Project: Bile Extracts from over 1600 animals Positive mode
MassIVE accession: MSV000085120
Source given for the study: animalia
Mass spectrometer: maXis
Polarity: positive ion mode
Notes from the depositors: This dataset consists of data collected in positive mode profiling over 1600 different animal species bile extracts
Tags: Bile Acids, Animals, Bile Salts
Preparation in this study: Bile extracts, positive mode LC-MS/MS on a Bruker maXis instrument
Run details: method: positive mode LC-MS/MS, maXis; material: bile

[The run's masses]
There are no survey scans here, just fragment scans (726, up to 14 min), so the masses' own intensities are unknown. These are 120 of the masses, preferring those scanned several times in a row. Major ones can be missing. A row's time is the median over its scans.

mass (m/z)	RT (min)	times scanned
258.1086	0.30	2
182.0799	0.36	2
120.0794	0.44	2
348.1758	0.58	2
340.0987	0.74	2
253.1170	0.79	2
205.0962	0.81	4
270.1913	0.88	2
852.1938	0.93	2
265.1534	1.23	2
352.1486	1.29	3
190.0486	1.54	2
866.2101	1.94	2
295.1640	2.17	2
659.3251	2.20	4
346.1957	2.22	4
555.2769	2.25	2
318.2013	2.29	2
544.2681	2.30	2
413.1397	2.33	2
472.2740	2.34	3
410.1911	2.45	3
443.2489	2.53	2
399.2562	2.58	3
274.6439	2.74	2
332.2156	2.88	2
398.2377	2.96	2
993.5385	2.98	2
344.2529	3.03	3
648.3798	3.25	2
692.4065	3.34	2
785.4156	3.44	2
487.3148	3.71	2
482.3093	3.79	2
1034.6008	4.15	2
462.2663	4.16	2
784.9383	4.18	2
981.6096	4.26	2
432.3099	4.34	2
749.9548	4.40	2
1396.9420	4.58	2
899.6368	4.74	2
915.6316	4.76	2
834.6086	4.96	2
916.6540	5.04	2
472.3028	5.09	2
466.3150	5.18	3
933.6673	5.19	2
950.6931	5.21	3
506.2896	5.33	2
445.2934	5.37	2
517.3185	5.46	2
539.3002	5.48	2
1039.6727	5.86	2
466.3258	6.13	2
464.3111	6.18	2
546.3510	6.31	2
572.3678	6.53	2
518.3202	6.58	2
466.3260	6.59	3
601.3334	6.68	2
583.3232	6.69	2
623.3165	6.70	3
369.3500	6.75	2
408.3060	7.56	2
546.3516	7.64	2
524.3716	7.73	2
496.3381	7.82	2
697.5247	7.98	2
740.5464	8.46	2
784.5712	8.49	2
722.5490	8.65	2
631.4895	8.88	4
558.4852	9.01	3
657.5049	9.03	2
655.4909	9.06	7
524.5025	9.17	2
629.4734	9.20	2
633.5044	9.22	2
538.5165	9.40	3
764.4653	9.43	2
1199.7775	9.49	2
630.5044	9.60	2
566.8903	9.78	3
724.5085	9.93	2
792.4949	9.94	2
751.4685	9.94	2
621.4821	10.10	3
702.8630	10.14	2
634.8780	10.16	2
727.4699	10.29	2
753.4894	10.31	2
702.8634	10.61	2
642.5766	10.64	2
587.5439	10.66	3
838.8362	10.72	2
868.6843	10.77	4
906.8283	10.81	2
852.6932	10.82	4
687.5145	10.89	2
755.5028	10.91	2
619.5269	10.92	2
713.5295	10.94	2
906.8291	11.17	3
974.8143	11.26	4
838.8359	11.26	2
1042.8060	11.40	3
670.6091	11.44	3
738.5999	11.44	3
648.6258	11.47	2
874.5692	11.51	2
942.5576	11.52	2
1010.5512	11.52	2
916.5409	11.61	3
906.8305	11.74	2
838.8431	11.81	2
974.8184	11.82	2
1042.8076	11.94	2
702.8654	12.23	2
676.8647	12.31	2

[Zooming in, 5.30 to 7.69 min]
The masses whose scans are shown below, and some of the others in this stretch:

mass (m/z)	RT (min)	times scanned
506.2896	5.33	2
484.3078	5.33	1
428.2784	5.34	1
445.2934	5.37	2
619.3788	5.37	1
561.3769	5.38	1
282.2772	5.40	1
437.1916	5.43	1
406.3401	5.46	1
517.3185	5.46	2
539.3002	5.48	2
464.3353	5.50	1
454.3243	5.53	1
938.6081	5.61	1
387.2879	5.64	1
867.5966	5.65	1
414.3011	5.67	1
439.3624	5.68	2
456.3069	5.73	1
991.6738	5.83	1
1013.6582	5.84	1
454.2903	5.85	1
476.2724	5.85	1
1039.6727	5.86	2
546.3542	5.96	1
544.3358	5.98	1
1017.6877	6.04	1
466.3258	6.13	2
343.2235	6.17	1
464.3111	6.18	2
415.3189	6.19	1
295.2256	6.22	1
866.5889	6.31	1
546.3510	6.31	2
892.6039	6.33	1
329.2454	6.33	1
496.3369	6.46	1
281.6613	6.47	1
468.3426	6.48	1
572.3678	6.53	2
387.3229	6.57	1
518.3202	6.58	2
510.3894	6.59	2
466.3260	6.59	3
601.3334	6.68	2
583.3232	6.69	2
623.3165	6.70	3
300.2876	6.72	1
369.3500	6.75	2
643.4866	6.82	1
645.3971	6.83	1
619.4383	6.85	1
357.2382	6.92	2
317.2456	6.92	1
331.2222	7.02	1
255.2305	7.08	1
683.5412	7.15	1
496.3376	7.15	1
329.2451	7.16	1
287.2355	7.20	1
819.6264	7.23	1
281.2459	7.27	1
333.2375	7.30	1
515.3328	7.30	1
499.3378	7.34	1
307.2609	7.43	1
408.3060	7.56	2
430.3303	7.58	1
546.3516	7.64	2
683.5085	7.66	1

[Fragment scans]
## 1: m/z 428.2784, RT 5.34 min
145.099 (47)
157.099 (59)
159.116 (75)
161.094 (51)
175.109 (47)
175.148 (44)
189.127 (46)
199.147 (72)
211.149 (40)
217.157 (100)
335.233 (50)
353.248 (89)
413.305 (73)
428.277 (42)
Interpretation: Ion formula C26H38NO4+; adduct and structure open.
Annotated peaks: 428.277 precursor; 353.248 C24H33O2+; 335.233 C24H31O+; 217.157 C15H21O+; 211.149 C16H19+; 199.147 C15H19+; 189.127 C13H17O+; 175.148 C13H19+; 161.094 C11H13O+; 159.116 C12H15+; 157.099 C12H13+; 145.099 C11H13+

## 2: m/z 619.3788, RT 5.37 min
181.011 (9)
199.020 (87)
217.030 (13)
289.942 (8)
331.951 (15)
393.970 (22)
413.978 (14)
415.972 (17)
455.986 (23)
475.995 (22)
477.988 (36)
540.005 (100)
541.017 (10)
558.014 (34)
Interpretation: Ion formula probably C35H55O9+. This scan alone may not settle the call. Much of the strong signal is not assigned to this ion.

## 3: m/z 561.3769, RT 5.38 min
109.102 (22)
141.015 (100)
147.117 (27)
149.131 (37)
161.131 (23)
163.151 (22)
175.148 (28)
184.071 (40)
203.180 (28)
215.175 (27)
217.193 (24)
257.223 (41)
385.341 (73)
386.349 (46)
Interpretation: By mass alone: 161.131 C12H17+, 147.117 C11H15+.

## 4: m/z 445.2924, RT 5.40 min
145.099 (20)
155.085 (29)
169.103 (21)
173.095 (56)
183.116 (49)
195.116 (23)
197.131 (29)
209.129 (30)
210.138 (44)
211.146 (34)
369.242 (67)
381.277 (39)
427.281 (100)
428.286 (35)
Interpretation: Ion formula C27H41O5+; adduct and structure open.
Annotated peaks: 427.281 C27H39O4+; 381.277 C26H37O2+; 369.242 C24H33O3+; 211.146 C16H19+; 197.131 C15H17+; 195.116 C15H15+; 183.116 C14H15+; 173.095 C12H13O+; 155.085 C12H11+; 145.099 C11H13+

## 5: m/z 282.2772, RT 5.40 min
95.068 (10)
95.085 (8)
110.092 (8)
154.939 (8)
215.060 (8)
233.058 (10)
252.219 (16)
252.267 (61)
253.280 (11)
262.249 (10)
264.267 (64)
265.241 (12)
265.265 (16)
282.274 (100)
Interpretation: Tentative formulas, best first: C18H36NO+, score 0.86. Assuming C18H36NO+: peaks explained: 264.267 C18H34N+, 252.267 C17H34N+, 95.085 C7H11+. Neutral losses: H2O to 264.267, CH2O to 252.267.

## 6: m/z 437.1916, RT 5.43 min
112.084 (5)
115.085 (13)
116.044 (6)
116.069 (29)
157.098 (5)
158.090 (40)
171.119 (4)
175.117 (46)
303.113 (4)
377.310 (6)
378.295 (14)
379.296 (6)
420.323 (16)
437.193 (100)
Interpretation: Ion formula probably C24H30NaO6+. This scan alone may not settle the call.

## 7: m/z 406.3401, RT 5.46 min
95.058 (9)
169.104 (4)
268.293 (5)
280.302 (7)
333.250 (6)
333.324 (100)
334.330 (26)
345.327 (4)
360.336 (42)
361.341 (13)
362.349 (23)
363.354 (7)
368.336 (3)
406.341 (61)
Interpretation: Likely formula C24H43N3O2 ([M+H]+, ion C24H44N3O2+). Class: Carboxylic acids and derivatives.
Annotated peaks: 406.341 precursor; 362.349 C23H44N3+; 360.336 C23H42N3+; 333.324 C22H41N2+; 333.250 C20H33N2O2+

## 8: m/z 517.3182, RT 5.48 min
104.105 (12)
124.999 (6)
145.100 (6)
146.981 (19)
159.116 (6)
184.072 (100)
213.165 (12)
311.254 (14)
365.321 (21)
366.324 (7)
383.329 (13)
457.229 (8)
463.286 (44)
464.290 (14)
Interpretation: Neutral losses: 3 H2O to 463.286. By mass alone: 159.116 C12H15+, 145.100 C11H13+, 104.105 C5H14NO+.

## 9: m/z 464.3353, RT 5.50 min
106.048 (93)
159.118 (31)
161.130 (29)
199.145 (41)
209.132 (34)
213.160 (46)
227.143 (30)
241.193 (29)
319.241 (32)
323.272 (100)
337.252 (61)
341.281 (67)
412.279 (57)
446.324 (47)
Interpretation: Tentatively serinolithocholic acid, CC(CCC(=O)NC(CO)C(=O)O)C1CCC2C3CCC4CC(O)CCC4(C)C3CCC12C (C27H45NO5, [M+H]+).
Annotated peaks: 446.324 C27H44NO4+; 341.281 C24H37O+; 337.252 C24H33O+; 323.272 C24H35+; 319.241 C24H31+; 241.193 C18H25+; 227.143 C16H19O+; 209.132 C16H17+; 106.048 C3H8NO3+
Candidates for C27H45NO5 [M+H]+, with the chance of each: serinolithocholic acid, CC(CCC(=O)NC(CO)C(=O)O)C1CCC2C3CCC4CC(O)CCC4(C)C3CCC12C: 0.67; not listed: 0.33

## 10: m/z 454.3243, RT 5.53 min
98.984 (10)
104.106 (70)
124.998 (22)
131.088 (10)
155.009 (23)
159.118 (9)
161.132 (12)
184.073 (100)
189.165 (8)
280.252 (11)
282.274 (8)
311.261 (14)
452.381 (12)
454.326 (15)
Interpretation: A weak lead: LPC O-14:0, C22H48NO6P, [M+H]+. This scan alone may not settle the call.
Annotated peaks: 454.326 precursor; 184.073 C5H15NO4P+; 161.132 C12H17+; 155.009 C3H8O5P+; 104.106 C5H14NO+; 98.984 H4O4P+

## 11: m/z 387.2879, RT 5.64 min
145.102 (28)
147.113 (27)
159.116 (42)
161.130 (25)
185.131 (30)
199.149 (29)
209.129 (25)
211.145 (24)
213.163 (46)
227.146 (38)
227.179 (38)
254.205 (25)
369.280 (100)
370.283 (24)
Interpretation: Likely formula C25H38O3 ([M+H]+, ion C25H39O3+).

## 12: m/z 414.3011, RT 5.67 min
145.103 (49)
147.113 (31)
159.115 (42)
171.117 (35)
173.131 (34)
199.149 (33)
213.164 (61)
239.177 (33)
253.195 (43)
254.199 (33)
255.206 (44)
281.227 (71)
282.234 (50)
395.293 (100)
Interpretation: Ion formula probably C26H40NO3+.
Annotated peaks: 281.227 C21H29+; 253.195 C19H25+; 239.177 C18H23+; 213.164 C16H21+; 173.131 C13H17+; 171.117 C13H15+; 159.115 C12H15+

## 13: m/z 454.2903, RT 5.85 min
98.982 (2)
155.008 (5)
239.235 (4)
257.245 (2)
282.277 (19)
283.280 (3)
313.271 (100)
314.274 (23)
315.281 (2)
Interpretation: LPE 16:0, C21H44NO7P, [M+H]+; lysophosphatidylethanolamine by its class-specific fragments.
Annotated peaks: 313.271 C19H37O3+; 282.277 C18H36NO+; 239.235 C16H31O+; 155.008 C3H8O5P+

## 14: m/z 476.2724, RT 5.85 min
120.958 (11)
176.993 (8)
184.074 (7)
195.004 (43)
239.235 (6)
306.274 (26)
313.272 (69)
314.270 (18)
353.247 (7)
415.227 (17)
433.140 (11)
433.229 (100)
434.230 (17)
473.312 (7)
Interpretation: Elutes with scan 13, and the two masses fit one molecule, C21H44NO7P, as [M+H]+ there and [M+Na]+ here. The ion is then C21H44NNaO7P+.
Annotated peaks: 433.229 C19H39NaO7P+; 313.272 C19H37O3+; 306.274 C18H37NNaO+; 239.235 C16H31O+

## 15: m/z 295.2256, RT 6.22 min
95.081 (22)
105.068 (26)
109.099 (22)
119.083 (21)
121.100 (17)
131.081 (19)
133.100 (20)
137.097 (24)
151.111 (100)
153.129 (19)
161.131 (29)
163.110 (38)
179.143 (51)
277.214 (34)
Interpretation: Ion formula C18H31O3+; adduct and structure open.
Annotated peaks: 277.214 C18H29O2+; 179.143 C12H19O+; 163.110 C11H15O+; 161.131 C12H17+; 151.111 C10H15O+; 133.100 C10H13+; 121.100 C9H13+

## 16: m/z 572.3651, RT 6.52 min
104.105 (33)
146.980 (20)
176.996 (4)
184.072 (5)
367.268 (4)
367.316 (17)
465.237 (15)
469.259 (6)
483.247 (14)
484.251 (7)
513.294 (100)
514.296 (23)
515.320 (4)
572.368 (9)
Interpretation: Likely formula C28H56NO7P ([M+Na]+, ion C28H56NNaO7P+). Class: Glycerophospholipids.
Annotated peaks: 572.368 precursor; 513.294 C25H47NaO7P+; 146.980 C2H5NaO4P+; 104.105 C5H14NO+

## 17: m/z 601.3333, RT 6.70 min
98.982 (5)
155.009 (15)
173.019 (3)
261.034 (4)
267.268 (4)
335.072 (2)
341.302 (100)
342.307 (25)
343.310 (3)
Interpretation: Likely the lipid LPI 18:0 (C27H53O12P, [M+H]+).
Annotated peaks: 341.302 C21H41O3+; 155.009 C3H8O5P+

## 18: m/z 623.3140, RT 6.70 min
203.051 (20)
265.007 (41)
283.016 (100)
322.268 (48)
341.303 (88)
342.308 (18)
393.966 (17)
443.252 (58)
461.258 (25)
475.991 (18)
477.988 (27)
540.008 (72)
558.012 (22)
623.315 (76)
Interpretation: Elutes with scan 17, and the two masses fit one molecule, C27H53O12P, as [M+H]+ there and [M+Na]+ here. The ion is then C27H53NaO12P+.
Annotated peaks: 623.315 precursor; 443.252 C21H41NaO6P+; 341.303 C21H41O3+; 283.016 C6H13NaO9P+; 265.007 C6H11NaO8P+; 203.051 C6H12NaO6+

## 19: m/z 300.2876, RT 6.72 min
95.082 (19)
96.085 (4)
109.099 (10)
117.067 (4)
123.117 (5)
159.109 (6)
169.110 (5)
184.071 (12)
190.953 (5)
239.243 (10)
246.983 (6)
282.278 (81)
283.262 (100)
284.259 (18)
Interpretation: [M+H]+ of C18H37NO2; a weak lead is Palmitoylethanolamide, CCCCCCCCCCCCCCCC(=O)NCCO or something close to it. Class: Organonitrogen compounds.
Annotated peaks: 284.259 C17H34NO2+; 283.262 C18H35O2+; 282.278 C18H36NO+; 123.117 C9H15+; 109.099 C8H13+

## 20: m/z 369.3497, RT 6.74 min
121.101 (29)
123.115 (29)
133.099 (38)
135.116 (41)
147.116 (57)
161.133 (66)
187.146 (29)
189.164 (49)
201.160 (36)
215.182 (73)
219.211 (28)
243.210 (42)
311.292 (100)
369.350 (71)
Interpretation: Ion formula C27H45+; adduct and structure open.

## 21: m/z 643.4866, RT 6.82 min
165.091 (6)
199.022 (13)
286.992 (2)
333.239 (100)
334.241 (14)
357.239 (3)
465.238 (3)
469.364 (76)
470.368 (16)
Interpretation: Tentative formulas, best first: C35H67N2O8+, score 0.23. By mass alone: 165.091 C10H13O2+.

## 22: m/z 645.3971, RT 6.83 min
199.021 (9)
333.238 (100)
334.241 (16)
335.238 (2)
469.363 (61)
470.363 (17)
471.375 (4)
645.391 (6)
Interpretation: Likely formula C35H58O9 ([M+Na]+, ion C35H58NaO9+). This scan alone may not settle the call.
Annotated peaks: 645.391 precursor; 469.363 C29H50NaO3+

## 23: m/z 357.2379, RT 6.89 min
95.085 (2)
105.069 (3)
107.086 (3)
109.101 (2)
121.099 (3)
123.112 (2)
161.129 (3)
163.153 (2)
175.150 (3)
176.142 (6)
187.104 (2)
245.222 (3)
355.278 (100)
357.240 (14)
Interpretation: Ion formula probably C18H33N2O5+. The call may need more than this one scan. Much of the strong signal is not assigned to this ion.

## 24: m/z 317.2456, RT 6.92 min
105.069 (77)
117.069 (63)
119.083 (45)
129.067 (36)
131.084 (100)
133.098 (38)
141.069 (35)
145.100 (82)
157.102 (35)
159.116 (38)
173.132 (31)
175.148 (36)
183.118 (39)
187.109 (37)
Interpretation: A weak lead: FA 20:4;O methyl ester, C21H34O3, [M+H-H2O]+.
Annotated peaks: 175.148 C13H19+; 173.132 C13H17+; 159.116 C12H15+; 145.100 C11H13+; 141.069 C11H9+; 131.084 C10H11+; 117.069 C9H9+; 105.069 C8H9+

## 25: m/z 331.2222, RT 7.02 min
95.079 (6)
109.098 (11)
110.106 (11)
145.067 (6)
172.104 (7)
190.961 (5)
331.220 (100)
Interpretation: Ion formula C19H32NaO3+; adduct and structure open. Another ion of the same compound would help confirm this.

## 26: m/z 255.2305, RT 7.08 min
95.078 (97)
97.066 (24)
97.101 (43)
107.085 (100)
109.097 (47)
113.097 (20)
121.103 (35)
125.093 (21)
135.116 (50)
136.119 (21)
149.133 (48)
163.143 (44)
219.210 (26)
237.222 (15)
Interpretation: Likely formula C16H30O2 ([M+H]+, ion C16H31O2+). Much of the strong signal is not assigned to this ion.

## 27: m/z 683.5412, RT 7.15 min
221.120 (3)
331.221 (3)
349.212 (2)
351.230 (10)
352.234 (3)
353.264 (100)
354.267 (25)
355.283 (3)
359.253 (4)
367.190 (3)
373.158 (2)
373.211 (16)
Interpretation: Ion formula probably C38H76NaO8+. This scan alone may not settle the call.

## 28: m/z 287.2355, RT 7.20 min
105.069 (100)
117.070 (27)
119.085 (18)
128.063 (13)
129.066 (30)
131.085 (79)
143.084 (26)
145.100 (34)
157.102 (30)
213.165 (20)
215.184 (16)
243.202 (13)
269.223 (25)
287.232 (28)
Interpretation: Ion formula C20H31O+; adduct and structure open.
Annotated peaks: 287.232 precursor; 157.102 C12H13+; 145.100 C11H13+; 143.084 C11H11+; 131.085 C10H11+; 119.085 C9H11+; 117.070 C9H9+; 105.069 C8H9+

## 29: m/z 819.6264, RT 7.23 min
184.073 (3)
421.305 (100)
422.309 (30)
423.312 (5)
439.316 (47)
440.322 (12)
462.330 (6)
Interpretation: Ion formula probably C54H84NaO4+.

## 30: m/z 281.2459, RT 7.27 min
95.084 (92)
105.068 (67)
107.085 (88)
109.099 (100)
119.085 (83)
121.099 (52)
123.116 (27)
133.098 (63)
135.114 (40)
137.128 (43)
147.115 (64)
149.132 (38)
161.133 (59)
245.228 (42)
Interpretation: Ion formula C18H33O2+; adduct and structure open. This scan alone may not settle the call. Much of the strong signal is not assigned to this ion.

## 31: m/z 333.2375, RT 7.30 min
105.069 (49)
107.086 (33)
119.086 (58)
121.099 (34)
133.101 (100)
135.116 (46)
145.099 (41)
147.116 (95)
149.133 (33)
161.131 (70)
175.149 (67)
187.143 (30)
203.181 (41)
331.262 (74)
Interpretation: Ion formula probably C19H34NaO3+. Another ion of the same compound would help confirm this.
Annotated peaks: 175.149 C13H19+; 161.131 C12H17+; 147.116 C11H15+; 135.116 C10H15+; 133.101 C10H13+; 119.086 C9H11+; 107.086 C8H11+; 105.069 C8H9+

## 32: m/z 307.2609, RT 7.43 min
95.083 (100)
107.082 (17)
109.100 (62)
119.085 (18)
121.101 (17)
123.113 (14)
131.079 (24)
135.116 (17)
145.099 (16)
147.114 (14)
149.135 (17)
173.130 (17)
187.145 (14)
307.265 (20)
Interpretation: Ion formula C20H35O2+; adduct and structure open. This scan alone may not settle the call. Much of the strong signal is not assigned to this ion.

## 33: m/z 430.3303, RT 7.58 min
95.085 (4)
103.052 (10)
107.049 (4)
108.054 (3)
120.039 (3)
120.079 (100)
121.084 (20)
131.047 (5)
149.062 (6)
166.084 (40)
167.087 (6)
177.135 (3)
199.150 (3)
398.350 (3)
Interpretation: Likely formula C27H43NO3 ([M+H]+, ion C27H44NO3+). Class: Carboxylic acids and derivatives. This scan alone may not settle the call.
Annotated peaks: 120.079 C8H10N+

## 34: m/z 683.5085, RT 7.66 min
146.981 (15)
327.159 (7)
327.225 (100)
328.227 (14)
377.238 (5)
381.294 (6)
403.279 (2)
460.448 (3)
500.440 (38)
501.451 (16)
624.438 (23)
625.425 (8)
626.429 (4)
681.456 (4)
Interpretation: Ion formula probably C36H73N2NaO6P+.

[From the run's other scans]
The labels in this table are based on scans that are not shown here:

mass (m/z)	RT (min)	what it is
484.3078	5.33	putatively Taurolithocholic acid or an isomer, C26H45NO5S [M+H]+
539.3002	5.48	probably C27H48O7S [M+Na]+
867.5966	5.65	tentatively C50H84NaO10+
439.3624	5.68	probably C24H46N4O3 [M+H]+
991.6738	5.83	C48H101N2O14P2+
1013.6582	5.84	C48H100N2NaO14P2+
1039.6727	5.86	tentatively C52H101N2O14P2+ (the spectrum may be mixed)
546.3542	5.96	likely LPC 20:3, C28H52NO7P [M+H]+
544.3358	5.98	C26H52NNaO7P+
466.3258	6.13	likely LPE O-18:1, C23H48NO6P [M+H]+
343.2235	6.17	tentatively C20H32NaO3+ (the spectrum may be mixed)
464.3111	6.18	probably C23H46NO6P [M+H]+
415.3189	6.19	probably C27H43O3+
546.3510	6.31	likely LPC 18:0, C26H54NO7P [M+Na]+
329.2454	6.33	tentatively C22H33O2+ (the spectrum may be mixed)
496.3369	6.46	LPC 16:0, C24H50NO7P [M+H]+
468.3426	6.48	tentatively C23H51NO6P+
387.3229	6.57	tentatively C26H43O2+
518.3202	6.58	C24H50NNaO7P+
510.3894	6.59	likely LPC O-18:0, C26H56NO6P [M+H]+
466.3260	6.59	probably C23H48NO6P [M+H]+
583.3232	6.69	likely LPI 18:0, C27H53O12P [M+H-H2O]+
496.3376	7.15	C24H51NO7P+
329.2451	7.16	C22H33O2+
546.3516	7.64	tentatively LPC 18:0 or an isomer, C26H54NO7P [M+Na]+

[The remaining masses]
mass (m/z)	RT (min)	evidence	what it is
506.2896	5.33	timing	probably [M+Na]+ of the molecule that gives 484.3078 (putatively Taurolithocholic acid or an isomer)
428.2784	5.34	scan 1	C26H38NO4+
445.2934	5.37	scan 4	C27H41O5+
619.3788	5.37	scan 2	tentatively C35H55O9+ (the spectrum may be mixed)
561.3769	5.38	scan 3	unlabelled
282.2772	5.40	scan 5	unlabelled
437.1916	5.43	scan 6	tentatively C24H30NaO6+
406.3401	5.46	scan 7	probably C24H43N3O2 [M+H]+
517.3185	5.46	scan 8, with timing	probably [M+H]+ of the molecule that gives 539.3002 (C27H48O7S)
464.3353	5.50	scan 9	tentatively serinolithocholic acid, C27H45NO5 [M+H]+
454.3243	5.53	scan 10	tentatively LPC O-14:0, C22H48NO6P [M+H]+
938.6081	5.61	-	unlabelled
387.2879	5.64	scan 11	probably C25H38O3 [M+H]+
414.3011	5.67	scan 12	tentatively C26H40NO3+
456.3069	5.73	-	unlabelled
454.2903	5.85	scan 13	LPE 16:0, C21H44NO7P [M+H]+
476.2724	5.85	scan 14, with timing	probably [M+Na]+ of the molecule that gives 454.2903 (LPE 16:0)
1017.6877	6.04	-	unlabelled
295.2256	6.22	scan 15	C18H31O3+
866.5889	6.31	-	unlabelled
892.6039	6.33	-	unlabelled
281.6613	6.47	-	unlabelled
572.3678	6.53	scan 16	probably C28H56NO7P [M+Na]+
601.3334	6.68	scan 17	likely LPI 18:0, C27H53O12P [M+H]+
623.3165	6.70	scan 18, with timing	probably [M+Na]+ of the molecule that gives 601.3334 (likely LPI 18:0)
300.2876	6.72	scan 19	tentatively Palmitoylethanolamide or an isomer, C18H37NO2 [M+H]+
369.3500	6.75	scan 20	probably C27H45+
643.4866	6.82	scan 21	unlabelled
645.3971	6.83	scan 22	probably C35H58O9 [M+Na]+
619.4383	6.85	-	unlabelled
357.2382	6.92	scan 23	tentatively C18H33N2O5+ (the spectrum may be mixed)
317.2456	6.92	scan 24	tentatively FA 20:4;O methyl ester, C21H34O3 [M+H-H2O]+
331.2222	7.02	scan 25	probably C19H32NaO3+
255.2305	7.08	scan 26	probably C16H30O2 [M+H]+ (the spectrum may be mixed)
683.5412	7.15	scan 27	tentatively C38H76NaO8+
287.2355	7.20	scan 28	C20H31O+
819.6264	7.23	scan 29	tentatively C54H84NaO4+
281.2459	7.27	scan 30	probably C18H33O2+ (the spectrum may be mixed)
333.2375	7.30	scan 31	tentatively C19H34NaO3+
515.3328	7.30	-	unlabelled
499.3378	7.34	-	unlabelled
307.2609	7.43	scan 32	probably C20H35O2+ (the spectrum may be mixed)
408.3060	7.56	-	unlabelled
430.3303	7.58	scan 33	probably C27H43NO3 [M+H]+
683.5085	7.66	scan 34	tentatively C36H73N2NaO6P+

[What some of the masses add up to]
- At 5.33 min, 2 masses probably come from one molecule, putatively Taurolithocholic acid or an isomer (C26H45NO5S): 484.3078 [M+H]+ and 506.2896 [M+Na]+.
- At 5.48 min, 2 masses probably come from one molecule, C27H48O7S: 539.3002 [M+Na]+ and 517.3185 [M+H]+.
- At 5.85 min, 2 masses probably come from one molecule, LPE 16:0 (C21H44NO7P): 454.2903 [M+H]+ and 476.2724 [M+Na]+.
- At 6.68 min, 2 masses probably come from one molecule, likely LPI 18:0 (C27H53O12P): 601.3334 [M+H]+ and 623.3165 [M+Na]+.